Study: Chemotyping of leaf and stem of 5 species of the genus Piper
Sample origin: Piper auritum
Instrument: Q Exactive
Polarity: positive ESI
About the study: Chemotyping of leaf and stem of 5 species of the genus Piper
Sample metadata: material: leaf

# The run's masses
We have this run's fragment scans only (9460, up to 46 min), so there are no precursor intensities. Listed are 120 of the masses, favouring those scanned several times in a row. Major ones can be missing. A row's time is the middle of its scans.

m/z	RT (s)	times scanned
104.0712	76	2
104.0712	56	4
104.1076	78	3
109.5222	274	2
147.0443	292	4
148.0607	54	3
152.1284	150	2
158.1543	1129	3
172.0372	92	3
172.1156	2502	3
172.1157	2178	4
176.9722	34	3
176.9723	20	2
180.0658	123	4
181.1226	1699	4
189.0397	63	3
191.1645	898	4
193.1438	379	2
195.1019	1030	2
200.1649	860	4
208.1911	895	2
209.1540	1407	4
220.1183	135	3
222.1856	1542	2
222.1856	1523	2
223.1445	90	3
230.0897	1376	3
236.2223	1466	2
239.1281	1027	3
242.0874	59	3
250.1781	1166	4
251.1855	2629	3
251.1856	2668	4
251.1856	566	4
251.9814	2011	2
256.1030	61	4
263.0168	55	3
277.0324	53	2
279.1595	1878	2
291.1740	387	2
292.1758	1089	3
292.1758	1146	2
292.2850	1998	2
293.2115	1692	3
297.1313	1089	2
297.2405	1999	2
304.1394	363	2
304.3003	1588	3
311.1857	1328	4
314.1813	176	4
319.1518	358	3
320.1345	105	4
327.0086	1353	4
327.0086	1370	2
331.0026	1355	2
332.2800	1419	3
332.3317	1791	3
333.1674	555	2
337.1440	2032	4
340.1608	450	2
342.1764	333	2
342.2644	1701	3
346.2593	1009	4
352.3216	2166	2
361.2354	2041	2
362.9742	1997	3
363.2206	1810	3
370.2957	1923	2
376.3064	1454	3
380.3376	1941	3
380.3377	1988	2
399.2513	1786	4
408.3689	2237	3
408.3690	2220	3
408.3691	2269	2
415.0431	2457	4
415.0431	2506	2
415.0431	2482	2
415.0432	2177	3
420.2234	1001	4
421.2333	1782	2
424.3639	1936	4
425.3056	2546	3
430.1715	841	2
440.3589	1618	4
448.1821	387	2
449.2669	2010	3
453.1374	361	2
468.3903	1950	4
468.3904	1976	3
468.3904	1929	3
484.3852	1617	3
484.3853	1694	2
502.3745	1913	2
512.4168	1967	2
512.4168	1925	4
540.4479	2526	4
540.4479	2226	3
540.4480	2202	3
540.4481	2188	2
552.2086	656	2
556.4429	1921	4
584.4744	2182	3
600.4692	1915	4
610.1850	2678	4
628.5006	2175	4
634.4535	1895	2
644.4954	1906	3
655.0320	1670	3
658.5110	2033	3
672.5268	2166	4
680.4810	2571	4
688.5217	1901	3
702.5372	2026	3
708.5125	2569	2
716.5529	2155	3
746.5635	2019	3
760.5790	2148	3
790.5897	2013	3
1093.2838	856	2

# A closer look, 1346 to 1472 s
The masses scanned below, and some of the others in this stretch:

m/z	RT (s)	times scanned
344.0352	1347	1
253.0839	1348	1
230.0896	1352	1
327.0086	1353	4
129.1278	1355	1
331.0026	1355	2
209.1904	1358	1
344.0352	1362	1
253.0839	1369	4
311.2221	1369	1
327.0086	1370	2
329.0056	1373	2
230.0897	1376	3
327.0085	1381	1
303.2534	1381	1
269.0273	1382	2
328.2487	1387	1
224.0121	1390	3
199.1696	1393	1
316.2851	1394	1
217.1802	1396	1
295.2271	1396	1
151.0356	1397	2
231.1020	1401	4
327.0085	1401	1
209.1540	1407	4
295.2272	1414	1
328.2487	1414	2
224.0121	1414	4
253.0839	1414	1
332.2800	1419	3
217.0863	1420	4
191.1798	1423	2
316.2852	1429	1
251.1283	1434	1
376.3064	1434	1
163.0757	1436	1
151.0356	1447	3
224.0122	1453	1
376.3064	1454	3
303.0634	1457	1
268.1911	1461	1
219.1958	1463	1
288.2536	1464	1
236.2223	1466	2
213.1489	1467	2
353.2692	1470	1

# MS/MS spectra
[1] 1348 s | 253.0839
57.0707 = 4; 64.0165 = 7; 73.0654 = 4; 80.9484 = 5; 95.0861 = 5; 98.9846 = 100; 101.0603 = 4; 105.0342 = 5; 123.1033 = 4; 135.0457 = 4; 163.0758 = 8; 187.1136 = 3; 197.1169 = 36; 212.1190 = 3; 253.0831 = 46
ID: Tentatively Kawain, COC1=CC(=O)OC(C=Cc2ccccc2)C1 (C14H14O3, [M+Na]+). Another ion of the same compound would help confirm this.
Assigned peaks: 57.0707: C4H9+ (C10H5NaO3 lost); 95.0861: C7H11+ (C7H3NaO3 lost); 105.0342: C7H5O+ (C7H9NaO2 lost); 163.0758: C10H11O2+ (C4H3NaO lost); 253.0831: C14H14NaO3+ (precursor)

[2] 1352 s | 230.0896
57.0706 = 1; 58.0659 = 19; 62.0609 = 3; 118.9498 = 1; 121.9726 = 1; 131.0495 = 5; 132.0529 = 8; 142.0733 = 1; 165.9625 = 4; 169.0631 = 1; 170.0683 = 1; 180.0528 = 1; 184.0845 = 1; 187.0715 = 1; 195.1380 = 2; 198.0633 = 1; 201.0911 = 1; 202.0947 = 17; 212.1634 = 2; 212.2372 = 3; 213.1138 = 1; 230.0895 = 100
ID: Composition C14H13O3+; not identified further. What was isolated is the M+1 isotope of that ion.

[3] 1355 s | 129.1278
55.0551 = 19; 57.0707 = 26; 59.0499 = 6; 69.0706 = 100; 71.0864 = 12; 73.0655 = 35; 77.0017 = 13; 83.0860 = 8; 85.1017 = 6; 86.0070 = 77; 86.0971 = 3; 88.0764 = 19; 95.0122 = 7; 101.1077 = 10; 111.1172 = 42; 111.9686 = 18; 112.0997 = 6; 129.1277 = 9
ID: Composition C8H17O+; not identified further.
Assigned peaks: 55.0551: C4H7+ (C4H10O lost); 57.0707: C4H9+ (C4H8O lost); 59.0499: C3H7O+ (C5H10 lost); 69.0706: C5H9+ (C3H8O lost); 71.0864: C5H11+ (C3H6O lost); 73.0655: C4H9O+ (C4H8 lost); 83.0860: C6H11+ (C2H6O lost); 85.1017: C6H13+ (C2H4O lost); 111.1172: C8H15+ (H2O lost); 129.1277: C8H17O+ (precursor)

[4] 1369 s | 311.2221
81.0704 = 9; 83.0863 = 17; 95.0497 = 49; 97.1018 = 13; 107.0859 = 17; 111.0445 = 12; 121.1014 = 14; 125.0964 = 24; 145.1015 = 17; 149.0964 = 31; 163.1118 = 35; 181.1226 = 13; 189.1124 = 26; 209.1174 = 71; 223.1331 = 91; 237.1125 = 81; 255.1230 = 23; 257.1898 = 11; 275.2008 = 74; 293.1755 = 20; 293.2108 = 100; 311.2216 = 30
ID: Composition C18H31O4+; not identified further.
Assigned peaks: 81.0704: C6H9+; 83.0863: C6H11+; 95.0497: C6H7O+; 97.1018: C7H13+; 107.0859: C8H11+; 111.0445: C6H7O2+; 121.1014: C9H13+ (C9H18O4 lost); 125.0964: C8H13O+ (C10H18O3 lost); 145.1015: C11H13+; 149.0964: C10H13O+ (C8H18O3 lost); 163.1118: C11H15O+ (C7H16O3 lost); 181.1226: C11H17O2+ (C7H14O2 lost); 189.1124: C9H17O4+ (C9H14 lost); 209.1174: C12H17O3+ (C6H14O lost); 223.1331: C13H19O3+ (C5H12O lost); 257.1898: C18H25O+ (3 H2O lost); 275.2008: C18H27O2+ (2 H2O lost); 293.2108: C18H29O3+ (H2O lost); 311.2216: C18H31O4+ (precursor)

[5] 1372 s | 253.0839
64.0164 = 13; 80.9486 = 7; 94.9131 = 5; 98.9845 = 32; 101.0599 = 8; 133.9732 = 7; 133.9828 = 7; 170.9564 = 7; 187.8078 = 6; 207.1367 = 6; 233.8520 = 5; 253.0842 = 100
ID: Tentatively Kawain, COC1=CC(=O)OC(C=Cc2ccccc2)C1 (C14H14O3, [M+Na]+). Another ion of the same compound would help confirm this.
Assigned peaks: 101.0599: C5H9O2+ (C9H5NaO lost); 253.0842: C14H14NaO3+ (precursor)

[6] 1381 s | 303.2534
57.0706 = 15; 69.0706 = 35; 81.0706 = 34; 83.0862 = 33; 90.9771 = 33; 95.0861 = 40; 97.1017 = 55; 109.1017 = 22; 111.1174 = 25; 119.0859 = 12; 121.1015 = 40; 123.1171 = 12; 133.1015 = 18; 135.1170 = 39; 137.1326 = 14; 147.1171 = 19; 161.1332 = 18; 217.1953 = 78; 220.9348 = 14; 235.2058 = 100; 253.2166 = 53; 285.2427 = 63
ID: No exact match. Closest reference: Nephrosteranic acid, CCCCCCCCCCCC1OC(=O)C(C)C1C(=O)O ([M+H]+ 299.2217), shifted by +4.0313 (+H4). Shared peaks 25, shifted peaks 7. Ion C17H35O4+, neutral C17H34O4. The link is tentative.
Assigned peaks: 57.0706: C4H9+; 69.0706: C5H9+; 81.0706: C6H9+; 83.0862: C6H11+; 95.0861: C7H11+; 97.1017: C7H13+; 109.1017: C8H13+; 111.1174: C8H15+ (C9H20O4 lost); 119.0859: C9H11+; 121.1015: C9H13+; 123.1171: C9H15+; 133.1015: C10H13+; 135.1170: C10H15+; 137.1326: C10H17+; 147.1171: C11H15+; 161.1332: C12H17+; 217.1953: C16H25+; 235.2058: C16H27O+; 285.2427: C17H33O3+ (H2O lost)

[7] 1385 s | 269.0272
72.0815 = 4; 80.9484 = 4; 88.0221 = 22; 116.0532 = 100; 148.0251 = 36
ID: Ranked ion formulas (unconfirmed): C7H13N2O5S2+, score 0.08.

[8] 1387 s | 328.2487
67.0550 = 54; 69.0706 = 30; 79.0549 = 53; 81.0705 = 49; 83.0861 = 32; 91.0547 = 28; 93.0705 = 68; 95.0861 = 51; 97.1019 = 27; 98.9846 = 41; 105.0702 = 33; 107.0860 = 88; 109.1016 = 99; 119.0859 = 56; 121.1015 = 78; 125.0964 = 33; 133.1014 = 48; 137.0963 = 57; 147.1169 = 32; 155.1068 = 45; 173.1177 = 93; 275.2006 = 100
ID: Likely formula C18H30O4 ([M+NH4]+, ion C18H34NO4+).
Assigned peaks: 67.0550: C5H7+; 69.0706: C5H9+; 79.0549: C6H7+; 81.0705: C6H9+; 83.0861: C6H11+; 91.0547: C7H7+; 93.0705: C7H9+; 95.0861: C7H11+; 97.1019: C7H13+; 105.0702: C8H9+; 107.0860: C8H11+; 109.1016: C8H13+; 119.0859: C9H11+; 121.1015: C9H13+; 125.0964: C8H13O+; 133.1014: C10H13+; 137.0963: C9H13O+ (C9H21NO3 lost); 147.1169: C11H15+; 155.1068: C9H15O2+ (C9H19NO2 lost); 173.1177: C9H17O3+ (C9H17NO lost); 275.2006: C18H27O2+ (2 H2O + NH3 lost)

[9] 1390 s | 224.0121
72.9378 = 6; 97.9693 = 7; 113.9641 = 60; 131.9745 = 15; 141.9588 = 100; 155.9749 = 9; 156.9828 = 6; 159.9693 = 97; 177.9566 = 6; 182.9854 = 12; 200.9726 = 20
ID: Reads as inorganic or metal-containing ion.

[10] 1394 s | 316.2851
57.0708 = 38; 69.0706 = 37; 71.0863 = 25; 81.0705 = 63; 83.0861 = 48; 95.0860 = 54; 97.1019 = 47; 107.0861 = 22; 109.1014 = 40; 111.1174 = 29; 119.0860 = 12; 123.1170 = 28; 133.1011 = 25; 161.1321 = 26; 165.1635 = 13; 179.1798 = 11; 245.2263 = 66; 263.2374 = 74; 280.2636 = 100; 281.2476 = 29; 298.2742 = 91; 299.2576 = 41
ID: Composition C18H38NO3+; not identified further.
Assigned peaks: 57.0708: C4H9+; 69.0706: C5H9+; 71.0863: C5H11+; 81.0705: C6H9+; 83.0861: C6H11+; 95.0860: C7H11+; 97.1019: C7H13+; 107.0861: C8H11+; 109.1014: C8H13+; 111.1174: C8H15+; 119.0860: C9H11+; 123.1170: C9H15+; 133.1011: C10H13+; 161.1321: C12H17+; 165.1635: C12H21+; 245.2263: C18H29+; 263.2374: C18H31O+ (2 H2O + NH3 lost); 280.2636: C18H34NO+ (2 H2O lost); 281.2476: C18H33O2+ (H2O + NH3 lost); 298.2742: C18H36NO2+ (H2O lost); 299.2576: C18H35O3+ (NH3 lost)

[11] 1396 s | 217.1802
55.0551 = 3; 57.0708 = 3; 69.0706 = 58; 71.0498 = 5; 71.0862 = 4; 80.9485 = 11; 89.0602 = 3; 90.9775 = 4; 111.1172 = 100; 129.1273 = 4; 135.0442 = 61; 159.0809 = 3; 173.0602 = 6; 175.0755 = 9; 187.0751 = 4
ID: Likely formula C12H24O3 ([M+H]+, ion C12H25O3+).
Ranked candidates for C12H24O3 [M+H]+: CC(C)C(=O)OCC(C)(C)C(O)C(C)C, p=0.15; 3-hydroxy-2,4,4-trimethylpentyl 2-methylpropanoate, CC(C)C(=O)OCC(C)C(O)C(C)(C)C, p=0.04; other, p=0.81
Assigned peaks: 69.0706: C5H9+ (C7H16O3 lost); 71.0498: C4H7O+ (C8H18O2 lost); 111.1172: C8H15+ (C4H10O3 lost)

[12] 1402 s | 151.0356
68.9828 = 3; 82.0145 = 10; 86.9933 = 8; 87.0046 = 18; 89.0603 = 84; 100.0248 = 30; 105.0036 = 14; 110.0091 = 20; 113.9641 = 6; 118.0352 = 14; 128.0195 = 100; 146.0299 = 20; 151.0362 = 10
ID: Likely magnesium adduct ion: MgC5H7N2O2+.

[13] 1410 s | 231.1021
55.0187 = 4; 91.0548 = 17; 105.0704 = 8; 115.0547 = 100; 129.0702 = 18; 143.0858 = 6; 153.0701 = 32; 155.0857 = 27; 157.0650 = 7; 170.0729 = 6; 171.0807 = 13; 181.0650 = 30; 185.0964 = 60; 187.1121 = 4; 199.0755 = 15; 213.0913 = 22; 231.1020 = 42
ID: Neutral formula C14H14O3 ([M+H]+); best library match Kawain, SMILES COC1=CC(=O)OC(C=Cc2ccccc2)C1.
Assigned peaks: 55.0187: C3H3O+ (C11H12O2 lost); 91.0548: C7H7+ benzyl/tropylium; 115.0547: C9H7+ (C5H8O3 lost); 129.0702: C10H9+ (C4H6O3 lost); 143.0858: C11H11+ (C3H4O3 lost); 153.0701: C12H9+ (C2H6O3 lost); 155.0857: C12H11+ (C2H4O3 lost); 157.0650: C11H9O+ (C3H6O2 lost); 171.0807: C12H11O+ (C2H4O2 lost); 181.0650: C13H9O+; 185.0964: C13H13O+ (CH2O2 lost); 187.1121: C13H15O+ (CO2 lost); 199.0755: C13H11O2+ (CH4O lost); 213.0913: C14H13O2+ (H2O lost); 231.1020: C14H15O3+ (precursor)

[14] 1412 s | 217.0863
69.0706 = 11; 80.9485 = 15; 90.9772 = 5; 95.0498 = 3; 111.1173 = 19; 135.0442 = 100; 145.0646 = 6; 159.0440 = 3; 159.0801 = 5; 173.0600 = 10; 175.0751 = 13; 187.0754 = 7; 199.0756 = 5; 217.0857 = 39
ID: Composition C13H13O3+; not identified further. Likely class: Benzodioxoles.
Ranked candidates for C13H12O3 [M+H]+: 6-(3,4-Methylenedioxyphenyl)-3,5-hexadien-2-one, CC(=O)C=CC=Cc1ccc2c(c1)OCO2, p=0.23; other, p=0.77
Assigned peaks: 69.0706: C5H9+ (C8H4O3 lost); 135.0442: C8H7O2+ (C5H6O lost); 145.0646: C10H9O+ (C3H4O2 lost); 159.0801: C11H11O+ (C2H2O2 lost); 173.0600: C11H9O2+ (C2H4O lost); 175.0751: C11H11O2+ (C2H2O lost); 187.0754: C12H11O2+ (CH2O lost); 199.0756: C13H11O2+ (H2O lost); 217.0857: C13H13O3+ (precursor)

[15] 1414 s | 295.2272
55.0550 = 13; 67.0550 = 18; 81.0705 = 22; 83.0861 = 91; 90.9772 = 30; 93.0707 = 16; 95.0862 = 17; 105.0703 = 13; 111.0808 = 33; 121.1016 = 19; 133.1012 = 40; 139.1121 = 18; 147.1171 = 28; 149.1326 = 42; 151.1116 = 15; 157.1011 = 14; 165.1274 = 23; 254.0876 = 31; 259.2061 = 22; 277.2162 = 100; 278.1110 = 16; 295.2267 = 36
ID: Composition C18H31O3+; not identified further.
Assigned peaks: 55.0550: C4H7+; 67.0550: C5H7+; 81.0705: C6H9+; 83.0861: C6H11+; 93.0707: C7H9+; 95.0862: C7H11+; 105.0703: C8H9+ (C10H22O3 lost); 111.0808: C7H11O+ (C11H20O2 lost); 121.1016: C9H13+ (C9H18O3 lost); 133.1012: C10H13+ (C8H18O3 lost); 139.1121: C9H15O+ (C9H16O2 lost); 147.1171: C11H15+ (C7H16O3 lost); 149.1326: C11H17+ (C7H14O3 lost); 151.1116: C10H15O+ (C8H16O2 lost); 157.1011: C12H13+; 165.1274: C11H17O+ (C7H14O2 lost); 259.2061: C18H27O+ (2 H2O lost); 277.2162: C18H29O2+ (H2O lost); 295.2267: C18H31O3+ (precursor)

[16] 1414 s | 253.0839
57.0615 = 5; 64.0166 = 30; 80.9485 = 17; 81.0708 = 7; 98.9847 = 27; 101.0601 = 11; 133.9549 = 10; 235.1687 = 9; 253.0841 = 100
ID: Tentatively Kawain, COC1=CC(=O)OC(C=Cc2ccccc2)C1 (C14H14O3, [M+Na]+). Likely class: Kavalactones. Another ion of the same compound would help confirm this.
Assigned peaks: 81.0708: C6H9+ (C8H5NaO3 lost); 101.0601: C5H9O2+ (C9H5NaO lost); 253.0841: C14H14NaO3+ (precursor)

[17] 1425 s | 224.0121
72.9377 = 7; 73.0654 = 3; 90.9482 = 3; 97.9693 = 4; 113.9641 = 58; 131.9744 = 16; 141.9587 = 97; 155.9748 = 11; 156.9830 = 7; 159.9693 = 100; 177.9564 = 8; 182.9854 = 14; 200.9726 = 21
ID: Reads as inorganic or metal-containing ion.

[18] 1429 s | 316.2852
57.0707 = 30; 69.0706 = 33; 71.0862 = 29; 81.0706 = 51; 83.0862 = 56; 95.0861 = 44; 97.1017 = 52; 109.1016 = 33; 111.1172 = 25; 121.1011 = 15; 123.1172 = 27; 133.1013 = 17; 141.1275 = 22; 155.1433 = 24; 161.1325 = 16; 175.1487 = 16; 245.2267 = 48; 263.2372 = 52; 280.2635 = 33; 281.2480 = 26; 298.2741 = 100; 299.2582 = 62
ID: Composition C18H38NO3+; not identified further.
Assigned peaks: 57.0707: C4H9+; 69.0706: C5H9+; 71.0862: C5H11+; 81.0706: C6H9+; 83.0862: C6H11+; 95.0861: C7H11+; 97.1017: C7H13+; 109.1016: C8H13+; 111.1172: C8H15+; 121.1011: C9H13+; 123.1172: C9H15+; 133.1013: C10H13+; 141.1275: C9H17O+ (C9H21NO2 lost); 155.1433: C10H19O+ (C8H19NO2 lost); 161.1325: C12H17+; 245.2267: C18H29+; 263.2372: C18H31O+ (2 H2O + NH3 lost); 280.2635: C18H34NO+ (2 H2O lost); 281.2480: C18H33O2+ (H2O + NH3 lost); 298.2741: C18H36NO2+ (H2O lost); 299.2582: C18H35O3+ (NH3 lost)

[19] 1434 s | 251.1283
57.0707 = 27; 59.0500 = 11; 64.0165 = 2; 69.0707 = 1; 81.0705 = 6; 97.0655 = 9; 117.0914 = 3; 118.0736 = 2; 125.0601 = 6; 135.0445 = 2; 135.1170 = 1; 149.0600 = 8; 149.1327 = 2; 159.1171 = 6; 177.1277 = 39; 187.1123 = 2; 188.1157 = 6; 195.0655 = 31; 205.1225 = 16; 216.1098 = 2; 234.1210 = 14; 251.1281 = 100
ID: Likely formula C14H18O4 ([M+H]+, ion C14H19O4+).
Ranked candidates for C14H18O4 [M+H]+: 3,6-ditert-butylfuro[3,2-b]furan-2,5-dione, CC(C)(C)C1=C2OC(=O)C(C(C)(C)C)=C2OC1=O, p=0.23; 1,4-ditert-butylfuro[3,4-c]furan-3,6-dione, CC(C)(C)C1=C2C(=O)OC(C(C)(C)C)=C2C(=O)O1, p=0.09; other, p=0.68
Assigned peaks: 57.0707: C4H9+ (C10H10O4 lost); 59.0500: C3H7O+ (C11H12O3 lost); 81.0705: C6H9+ (C8H10O4 lost); 97.0655: C6H9O+ (C8H10O3 lost); 117.0914: C6H13O2+ (C8H6O2 lost); 125.0601: C7H9O2+ (C7H10O2 lost); 135.0445: C8H7O2+ (C6H12O2 lost); 149.0600: C9H9O2+ (C5H10O2 lost); 149.1327: C11H17+ (C3H2O4 lost); 159.1171: C12H15+ (C2H4O4 lost); 177.1277: C12H17O+ (C2H2O3 lost); 187.1123: C13H15O+ (CH2O2 + H2O lost); 195.0655: C10H11O4+ (C4H8 lost); 205.1225: C13H17O2+ (CH2O2 lost); 251.1281: C14H19O4+ (precursor)

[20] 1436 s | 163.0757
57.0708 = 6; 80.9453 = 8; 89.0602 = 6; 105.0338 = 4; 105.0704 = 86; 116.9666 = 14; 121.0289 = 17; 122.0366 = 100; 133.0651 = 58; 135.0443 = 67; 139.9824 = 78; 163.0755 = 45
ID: Composition C10H11O2+; not identified further.
Ranked candidates: Safrole, C=CCc1ccc2c(c1)OCO2 as [M+H]+, p=0.13; 1-(1,3-benzodioxol-5-yl)propan-2-ol, CC(O)Cc1ccc2c(c1)OCO2 as [M+H-H2O]+, p=0.10; 1-(3,4-Methylenedioxyphenyl)-propane-1-ol, CCC(O)c1ccc2c(c1)OCO2 as [M+H-H2O]+, p=0.07; other, p=0.70
Assigned peaks: 105.0338: C7H5O+ (C3H6O lost); 105.0704: C8H9+ (C2H2O2 lost); 121.0289: C7H5O2+ (C3H6 lost); 122.0366: C7H6O2+•; 133.0651: C9H9O+ (CH2O lost); 135.0443: C8H7O2+ (C2H4 lost); 163.0755: C10H11O2+ (precursor)

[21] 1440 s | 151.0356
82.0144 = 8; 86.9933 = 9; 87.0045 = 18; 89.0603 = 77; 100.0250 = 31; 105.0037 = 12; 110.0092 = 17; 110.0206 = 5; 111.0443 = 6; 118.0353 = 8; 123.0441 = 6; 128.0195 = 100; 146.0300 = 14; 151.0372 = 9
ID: Likely magnesium adduct ion: MgC5H7N2O2+.

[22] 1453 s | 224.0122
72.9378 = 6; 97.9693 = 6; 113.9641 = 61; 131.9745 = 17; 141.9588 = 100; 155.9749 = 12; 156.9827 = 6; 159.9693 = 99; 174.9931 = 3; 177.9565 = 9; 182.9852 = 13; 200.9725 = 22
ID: Reads as inorganic or metal-containing ion.

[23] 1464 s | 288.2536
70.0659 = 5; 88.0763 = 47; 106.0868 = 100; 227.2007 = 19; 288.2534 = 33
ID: Putatively Lauryl diethanolamide (C16H33NO3, [M+H]+): CCCCCCCCCCCC(=O)N(CCO)CCO Chain isomers are possible.
Assigned peaks: 70.0659: C4H8N+; 88.0763: C4H10NO+; 106.0868: C4H12NO2+ (C12H22O lost); 227.2007: C14H27O2+ (C2H7NO lost); 288.2534: C16H34NO3+ (precursor)

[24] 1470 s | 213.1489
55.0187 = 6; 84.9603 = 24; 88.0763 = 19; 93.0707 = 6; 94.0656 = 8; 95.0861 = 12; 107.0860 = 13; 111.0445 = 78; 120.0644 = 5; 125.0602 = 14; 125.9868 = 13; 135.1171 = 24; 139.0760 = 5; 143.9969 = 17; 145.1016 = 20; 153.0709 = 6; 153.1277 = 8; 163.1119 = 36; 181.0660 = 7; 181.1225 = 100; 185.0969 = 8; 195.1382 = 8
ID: Composition C12H21O3+; not identified further.
Assigned peaks: 55.0187: C3H3O+ (C9H18O2 lost); 93.0707: C7H9+ (C5H12O3 lost); 95.0861: C7H11+ (C5H10O3 lost); 107.0860: C8H11+ (C4H10O3 lost); 111.0445: C6H7O2+ (C6H14O lost); 125.0602: C7H9O2+ (C5H12O lost); 135.1171: C10H15+ (C2H6O3 lost); 139.0760: C8H11O2+ (C4H10O lost); 145.1016: C11H13+; 153.1277: C10H17O+ (C2H4O2 lost); 163.1119: C11H15O+; 181.1225: C11H17O2+ (CH4O lost); 195.1382: C12H19O2+ (H2O lost)

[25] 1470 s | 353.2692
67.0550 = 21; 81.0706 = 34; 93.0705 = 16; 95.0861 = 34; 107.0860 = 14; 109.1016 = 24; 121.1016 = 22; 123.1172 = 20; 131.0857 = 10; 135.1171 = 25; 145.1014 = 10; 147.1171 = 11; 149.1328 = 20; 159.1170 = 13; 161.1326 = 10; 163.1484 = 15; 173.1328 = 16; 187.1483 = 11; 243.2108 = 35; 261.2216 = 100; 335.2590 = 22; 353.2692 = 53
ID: Composition C21H37O4+; not identified further. Likely class: Fatty Acyls.
Assigned peaks: 67.0550: C5H7+; 81.0706: C6H9+; 93.0705: C7H9+; 95.0861: C7H11+; 107.0860: C8H11+; 109.1016: C8H13+; 121.1016: C9H13+; 123.1172: C9H15+; 131.0857: C10H11+; 135.1171: C10H15+; 145.1014: C11H13+; 147.1171: C11H15+; 149.1328: C11H17+; 159.1170: C12H15+; 161.1326: C12H17+ (C9H20O4 lost); 163.1484: C12H19+ (C9H18O4 lost); 173.1328: C13H17+; 187.1483: C14H19+; 243.2108: C18H27+; 261.2216: C18H29O+ (C3H8O3 lost); 335.2590: C21H35O3+ (H2O lost); 353.2692: C21H37O4+ (precursor)

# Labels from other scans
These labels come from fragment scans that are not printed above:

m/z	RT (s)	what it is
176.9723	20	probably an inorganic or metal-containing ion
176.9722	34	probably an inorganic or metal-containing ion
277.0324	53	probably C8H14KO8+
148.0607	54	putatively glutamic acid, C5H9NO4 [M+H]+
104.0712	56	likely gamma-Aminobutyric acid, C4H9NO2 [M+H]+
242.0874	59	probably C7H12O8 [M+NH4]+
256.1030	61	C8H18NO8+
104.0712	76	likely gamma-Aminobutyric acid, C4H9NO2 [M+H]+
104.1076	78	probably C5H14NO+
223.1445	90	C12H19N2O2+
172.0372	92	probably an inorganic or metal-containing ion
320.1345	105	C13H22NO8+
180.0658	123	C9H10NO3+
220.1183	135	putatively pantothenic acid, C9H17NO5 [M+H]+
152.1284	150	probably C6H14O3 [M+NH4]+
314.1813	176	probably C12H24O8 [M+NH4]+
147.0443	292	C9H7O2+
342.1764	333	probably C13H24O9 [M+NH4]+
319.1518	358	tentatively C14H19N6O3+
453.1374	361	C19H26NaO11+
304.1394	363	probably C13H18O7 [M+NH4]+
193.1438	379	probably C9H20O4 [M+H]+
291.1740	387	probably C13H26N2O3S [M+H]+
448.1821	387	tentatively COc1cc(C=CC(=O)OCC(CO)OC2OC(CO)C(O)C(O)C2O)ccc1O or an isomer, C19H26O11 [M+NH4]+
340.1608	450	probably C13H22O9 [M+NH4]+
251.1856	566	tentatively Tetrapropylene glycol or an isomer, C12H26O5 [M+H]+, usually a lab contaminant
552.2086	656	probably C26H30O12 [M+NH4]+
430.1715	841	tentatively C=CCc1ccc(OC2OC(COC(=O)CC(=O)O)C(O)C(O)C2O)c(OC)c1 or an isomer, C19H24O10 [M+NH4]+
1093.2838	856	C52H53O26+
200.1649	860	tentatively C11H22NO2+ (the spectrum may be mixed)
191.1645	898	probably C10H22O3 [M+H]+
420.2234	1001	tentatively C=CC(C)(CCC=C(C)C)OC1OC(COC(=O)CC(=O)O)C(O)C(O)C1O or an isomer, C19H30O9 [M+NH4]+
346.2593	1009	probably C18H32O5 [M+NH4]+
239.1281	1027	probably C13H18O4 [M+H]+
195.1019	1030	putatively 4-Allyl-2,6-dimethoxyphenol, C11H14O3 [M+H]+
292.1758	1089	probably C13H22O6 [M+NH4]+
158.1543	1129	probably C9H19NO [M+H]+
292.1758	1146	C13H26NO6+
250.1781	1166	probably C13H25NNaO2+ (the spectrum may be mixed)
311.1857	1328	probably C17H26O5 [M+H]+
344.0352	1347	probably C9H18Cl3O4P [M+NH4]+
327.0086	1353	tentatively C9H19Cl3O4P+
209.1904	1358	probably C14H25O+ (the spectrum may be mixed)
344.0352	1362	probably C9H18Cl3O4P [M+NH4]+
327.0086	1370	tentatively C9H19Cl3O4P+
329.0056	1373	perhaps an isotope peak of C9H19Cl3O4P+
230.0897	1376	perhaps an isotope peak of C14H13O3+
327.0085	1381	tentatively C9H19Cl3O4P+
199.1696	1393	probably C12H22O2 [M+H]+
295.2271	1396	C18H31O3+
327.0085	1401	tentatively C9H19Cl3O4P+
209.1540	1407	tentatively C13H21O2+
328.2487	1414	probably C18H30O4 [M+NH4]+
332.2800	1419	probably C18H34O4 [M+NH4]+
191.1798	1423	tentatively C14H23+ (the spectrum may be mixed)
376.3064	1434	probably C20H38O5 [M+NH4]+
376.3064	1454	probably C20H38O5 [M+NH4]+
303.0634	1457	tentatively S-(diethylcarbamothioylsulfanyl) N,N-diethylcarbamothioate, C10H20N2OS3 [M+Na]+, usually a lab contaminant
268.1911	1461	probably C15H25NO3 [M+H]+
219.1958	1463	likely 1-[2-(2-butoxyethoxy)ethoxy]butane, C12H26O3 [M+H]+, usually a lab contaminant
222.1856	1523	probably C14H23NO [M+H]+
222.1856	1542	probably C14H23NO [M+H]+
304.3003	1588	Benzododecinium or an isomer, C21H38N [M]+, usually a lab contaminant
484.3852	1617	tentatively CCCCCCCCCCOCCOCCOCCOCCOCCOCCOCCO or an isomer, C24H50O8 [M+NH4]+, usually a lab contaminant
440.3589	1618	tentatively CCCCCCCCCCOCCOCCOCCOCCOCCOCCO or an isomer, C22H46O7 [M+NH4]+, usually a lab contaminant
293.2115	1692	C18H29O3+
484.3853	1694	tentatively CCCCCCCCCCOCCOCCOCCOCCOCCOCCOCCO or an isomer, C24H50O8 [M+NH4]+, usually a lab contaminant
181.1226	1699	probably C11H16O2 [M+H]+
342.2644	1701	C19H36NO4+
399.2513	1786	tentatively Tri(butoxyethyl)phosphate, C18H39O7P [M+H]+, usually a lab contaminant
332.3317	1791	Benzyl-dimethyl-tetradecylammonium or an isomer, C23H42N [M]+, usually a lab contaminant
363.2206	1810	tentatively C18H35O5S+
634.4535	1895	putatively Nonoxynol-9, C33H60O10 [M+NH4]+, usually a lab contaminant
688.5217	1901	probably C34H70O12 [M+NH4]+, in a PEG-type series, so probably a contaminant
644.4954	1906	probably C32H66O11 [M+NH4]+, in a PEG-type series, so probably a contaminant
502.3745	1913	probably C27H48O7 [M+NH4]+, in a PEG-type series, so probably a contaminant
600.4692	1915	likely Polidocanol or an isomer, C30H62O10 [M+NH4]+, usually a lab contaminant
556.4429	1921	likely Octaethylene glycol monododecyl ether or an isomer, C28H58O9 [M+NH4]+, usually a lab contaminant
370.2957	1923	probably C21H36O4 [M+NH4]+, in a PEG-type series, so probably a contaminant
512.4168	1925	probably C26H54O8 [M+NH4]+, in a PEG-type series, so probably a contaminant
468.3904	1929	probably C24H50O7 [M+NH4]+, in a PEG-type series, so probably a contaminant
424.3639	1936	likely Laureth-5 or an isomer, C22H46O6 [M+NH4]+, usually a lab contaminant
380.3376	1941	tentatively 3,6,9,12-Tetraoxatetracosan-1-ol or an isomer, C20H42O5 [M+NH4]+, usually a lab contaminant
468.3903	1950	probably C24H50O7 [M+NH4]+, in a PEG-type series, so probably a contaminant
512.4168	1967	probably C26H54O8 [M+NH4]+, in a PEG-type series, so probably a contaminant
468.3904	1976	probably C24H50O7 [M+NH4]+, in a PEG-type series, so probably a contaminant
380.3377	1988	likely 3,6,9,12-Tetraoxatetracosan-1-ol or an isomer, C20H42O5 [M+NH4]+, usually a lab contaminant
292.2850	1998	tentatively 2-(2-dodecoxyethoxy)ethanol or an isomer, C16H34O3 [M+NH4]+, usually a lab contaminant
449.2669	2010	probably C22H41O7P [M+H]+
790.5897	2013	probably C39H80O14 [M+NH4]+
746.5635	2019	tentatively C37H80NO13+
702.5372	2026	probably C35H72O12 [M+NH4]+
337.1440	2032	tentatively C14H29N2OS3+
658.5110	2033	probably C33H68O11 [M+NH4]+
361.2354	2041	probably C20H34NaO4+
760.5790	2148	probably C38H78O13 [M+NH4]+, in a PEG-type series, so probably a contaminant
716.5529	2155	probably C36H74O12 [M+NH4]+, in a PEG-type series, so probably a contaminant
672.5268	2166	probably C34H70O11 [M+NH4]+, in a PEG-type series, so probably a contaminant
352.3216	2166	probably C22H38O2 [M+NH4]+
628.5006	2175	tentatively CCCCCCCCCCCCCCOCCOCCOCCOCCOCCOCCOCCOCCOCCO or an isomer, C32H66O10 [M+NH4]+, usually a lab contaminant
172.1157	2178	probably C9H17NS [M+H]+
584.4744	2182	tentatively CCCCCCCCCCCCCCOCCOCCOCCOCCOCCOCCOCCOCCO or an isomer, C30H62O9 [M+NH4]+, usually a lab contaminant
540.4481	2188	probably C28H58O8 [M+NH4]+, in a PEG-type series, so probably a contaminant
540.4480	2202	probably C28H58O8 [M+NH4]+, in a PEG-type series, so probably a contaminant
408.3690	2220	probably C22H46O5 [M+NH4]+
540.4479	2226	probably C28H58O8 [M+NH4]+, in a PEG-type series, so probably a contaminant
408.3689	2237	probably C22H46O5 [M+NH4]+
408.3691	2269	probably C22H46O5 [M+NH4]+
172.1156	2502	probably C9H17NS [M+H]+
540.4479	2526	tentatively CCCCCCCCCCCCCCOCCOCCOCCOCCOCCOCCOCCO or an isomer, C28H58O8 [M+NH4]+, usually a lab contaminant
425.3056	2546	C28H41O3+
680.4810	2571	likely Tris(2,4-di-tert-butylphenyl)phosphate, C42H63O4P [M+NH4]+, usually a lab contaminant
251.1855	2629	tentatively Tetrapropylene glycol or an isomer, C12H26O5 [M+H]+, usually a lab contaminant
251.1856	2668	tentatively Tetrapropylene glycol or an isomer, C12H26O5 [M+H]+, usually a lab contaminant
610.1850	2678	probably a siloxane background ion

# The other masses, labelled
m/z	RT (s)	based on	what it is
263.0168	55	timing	probably [M+K]+ of the molecule that gives 242.0874 (C7H12O8)
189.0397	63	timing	probably [M+H-2H2O]+ of the molecule that gives 242.0874 (C7H12O8)
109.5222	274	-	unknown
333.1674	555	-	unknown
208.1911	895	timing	probably [M+NH4]+ of the molecule that gives 191.1645 (C10H22O3)
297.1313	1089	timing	probably [M+Na]+ of the molecule that gives 292.1758 (C13H22O6)
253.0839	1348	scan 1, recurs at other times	tentatively Kawain, C14H14O3 [M+Na]+ (perhaps background, or a peak's tail)
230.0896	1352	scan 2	perhaps an isotope peak of C14H13O3+
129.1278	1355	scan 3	C8H17O+
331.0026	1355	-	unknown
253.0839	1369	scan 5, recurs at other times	tentatively Kawain, C14H14O3 [M+Na]+ (perhaps background, or a peak's tail)
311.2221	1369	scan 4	C18H31O4+
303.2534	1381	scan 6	probably C17H34O4 [M+H]+
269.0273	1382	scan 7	unknown
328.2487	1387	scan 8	probably C18H30O4 [M+NH4]+
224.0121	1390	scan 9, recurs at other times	probably an inorganic or metal-containing ion (perhaps background, or a peak's tail)
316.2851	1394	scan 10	C18H38NO3+
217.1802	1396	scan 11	probably C12H24O3 [M+H]+
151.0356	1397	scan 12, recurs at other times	probably a magnesium adduct ion (perhaps background, or a peak's tail)
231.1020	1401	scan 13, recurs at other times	putatively Kawain, C14H14O3 [M+H]+ (perhaps background, or a peak's tail)
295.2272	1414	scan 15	C18H31O3+
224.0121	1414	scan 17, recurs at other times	probably an inorganic or metal-containing ion (perhaps background, or a peak's tail)
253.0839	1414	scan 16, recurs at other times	tentatively Kawain, C14H14O3 [M+Na]+ (perhaps background, or a peak's tail)
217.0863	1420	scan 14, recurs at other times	C13H13O3+ (perhaps background, or a peak's tail)
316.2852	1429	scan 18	C18H38NO3+
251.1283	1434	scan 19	probably C14H18O4 [M+H]+
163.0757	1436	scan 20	C10H11O2+
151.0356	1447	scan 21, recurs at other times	probably a magnesium adduct ion (perhaps background, or a peak's tail)
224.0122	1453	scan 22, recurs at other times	probably an inorganic or metal-containing ion (perhaps background, or a peak's tail)
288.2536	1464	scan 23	putatively Lauryl diethanolamide or an isomer, C16H33NO3 [M+H]+, usually a lab contaminant
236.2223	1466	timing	probably [M+NH4]+ of the molecule that gives 219.1958 (likely 1-[2-(2-butoxyethoxy)ethoxy]butane), usually a lab contaminant
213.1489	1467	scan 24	C12H21O3+
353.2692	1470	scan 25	C21H37O4+
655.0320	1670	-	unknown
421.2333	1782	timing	probably [M+Na]+ of the molecule that gives 399.2513 (tentatively Tri(butoxyethyl)phosphate), usually a lab contaminant
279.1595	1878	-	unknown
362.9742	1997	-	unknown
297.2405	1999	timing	probably [M+Na]+ of the molecule that gives 292.2850 (tentatively 2-(2-dodecoxyethoxy)ethanol or an isomer), usually a lab contaminant
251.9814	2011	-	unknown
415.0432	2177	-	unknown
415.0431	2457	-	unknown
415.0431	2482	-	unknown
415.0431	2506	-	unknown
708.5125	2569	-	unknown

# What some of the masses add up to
- At 59 s, 3 masses probably come from one molecule, C7H12O8: 242.0874 [M+NH4]+, 263.0168 [M+K]+ and 189.0397 [M+H-2H2O]+.
- At 898 s, 2 masses probably come from one molecule, C10H22O3: 191.1645 [M+H]+ and 208.1911 [M+NH4]+.
- At 1089 s, 2 masses probably come from one molecule, C13H22O6: 292.1758 [M+NH4]+ and 297.1313 [M+Na]+.
- At 1463 s, 2 masses probably come from one molecule, likely 1-[2-(2-butoxyethoxy)ethoxy]butane (C12H26O3), usually a lab contaminant: 219.1958 [M+H]+ and 236.2223 [M+NH4]+.
- At 1786 s, 2 masses probably come from one molecule, tentatively Tri(butoxyethyl)phosphate (C18H39O7P), usually a lab contaminant: 399.2513 [M+H]+ and 421.2333 [M+Na]+.
- At 1998 s, 2 masses probably come from one molecule, tentatively 2-(2-dodecoxyethoxy)ethanol or an isomer (C16H34O3), usually a lab contaminant: 292.2850 [M+NH4]+ and 297.2405 [M+Na]+.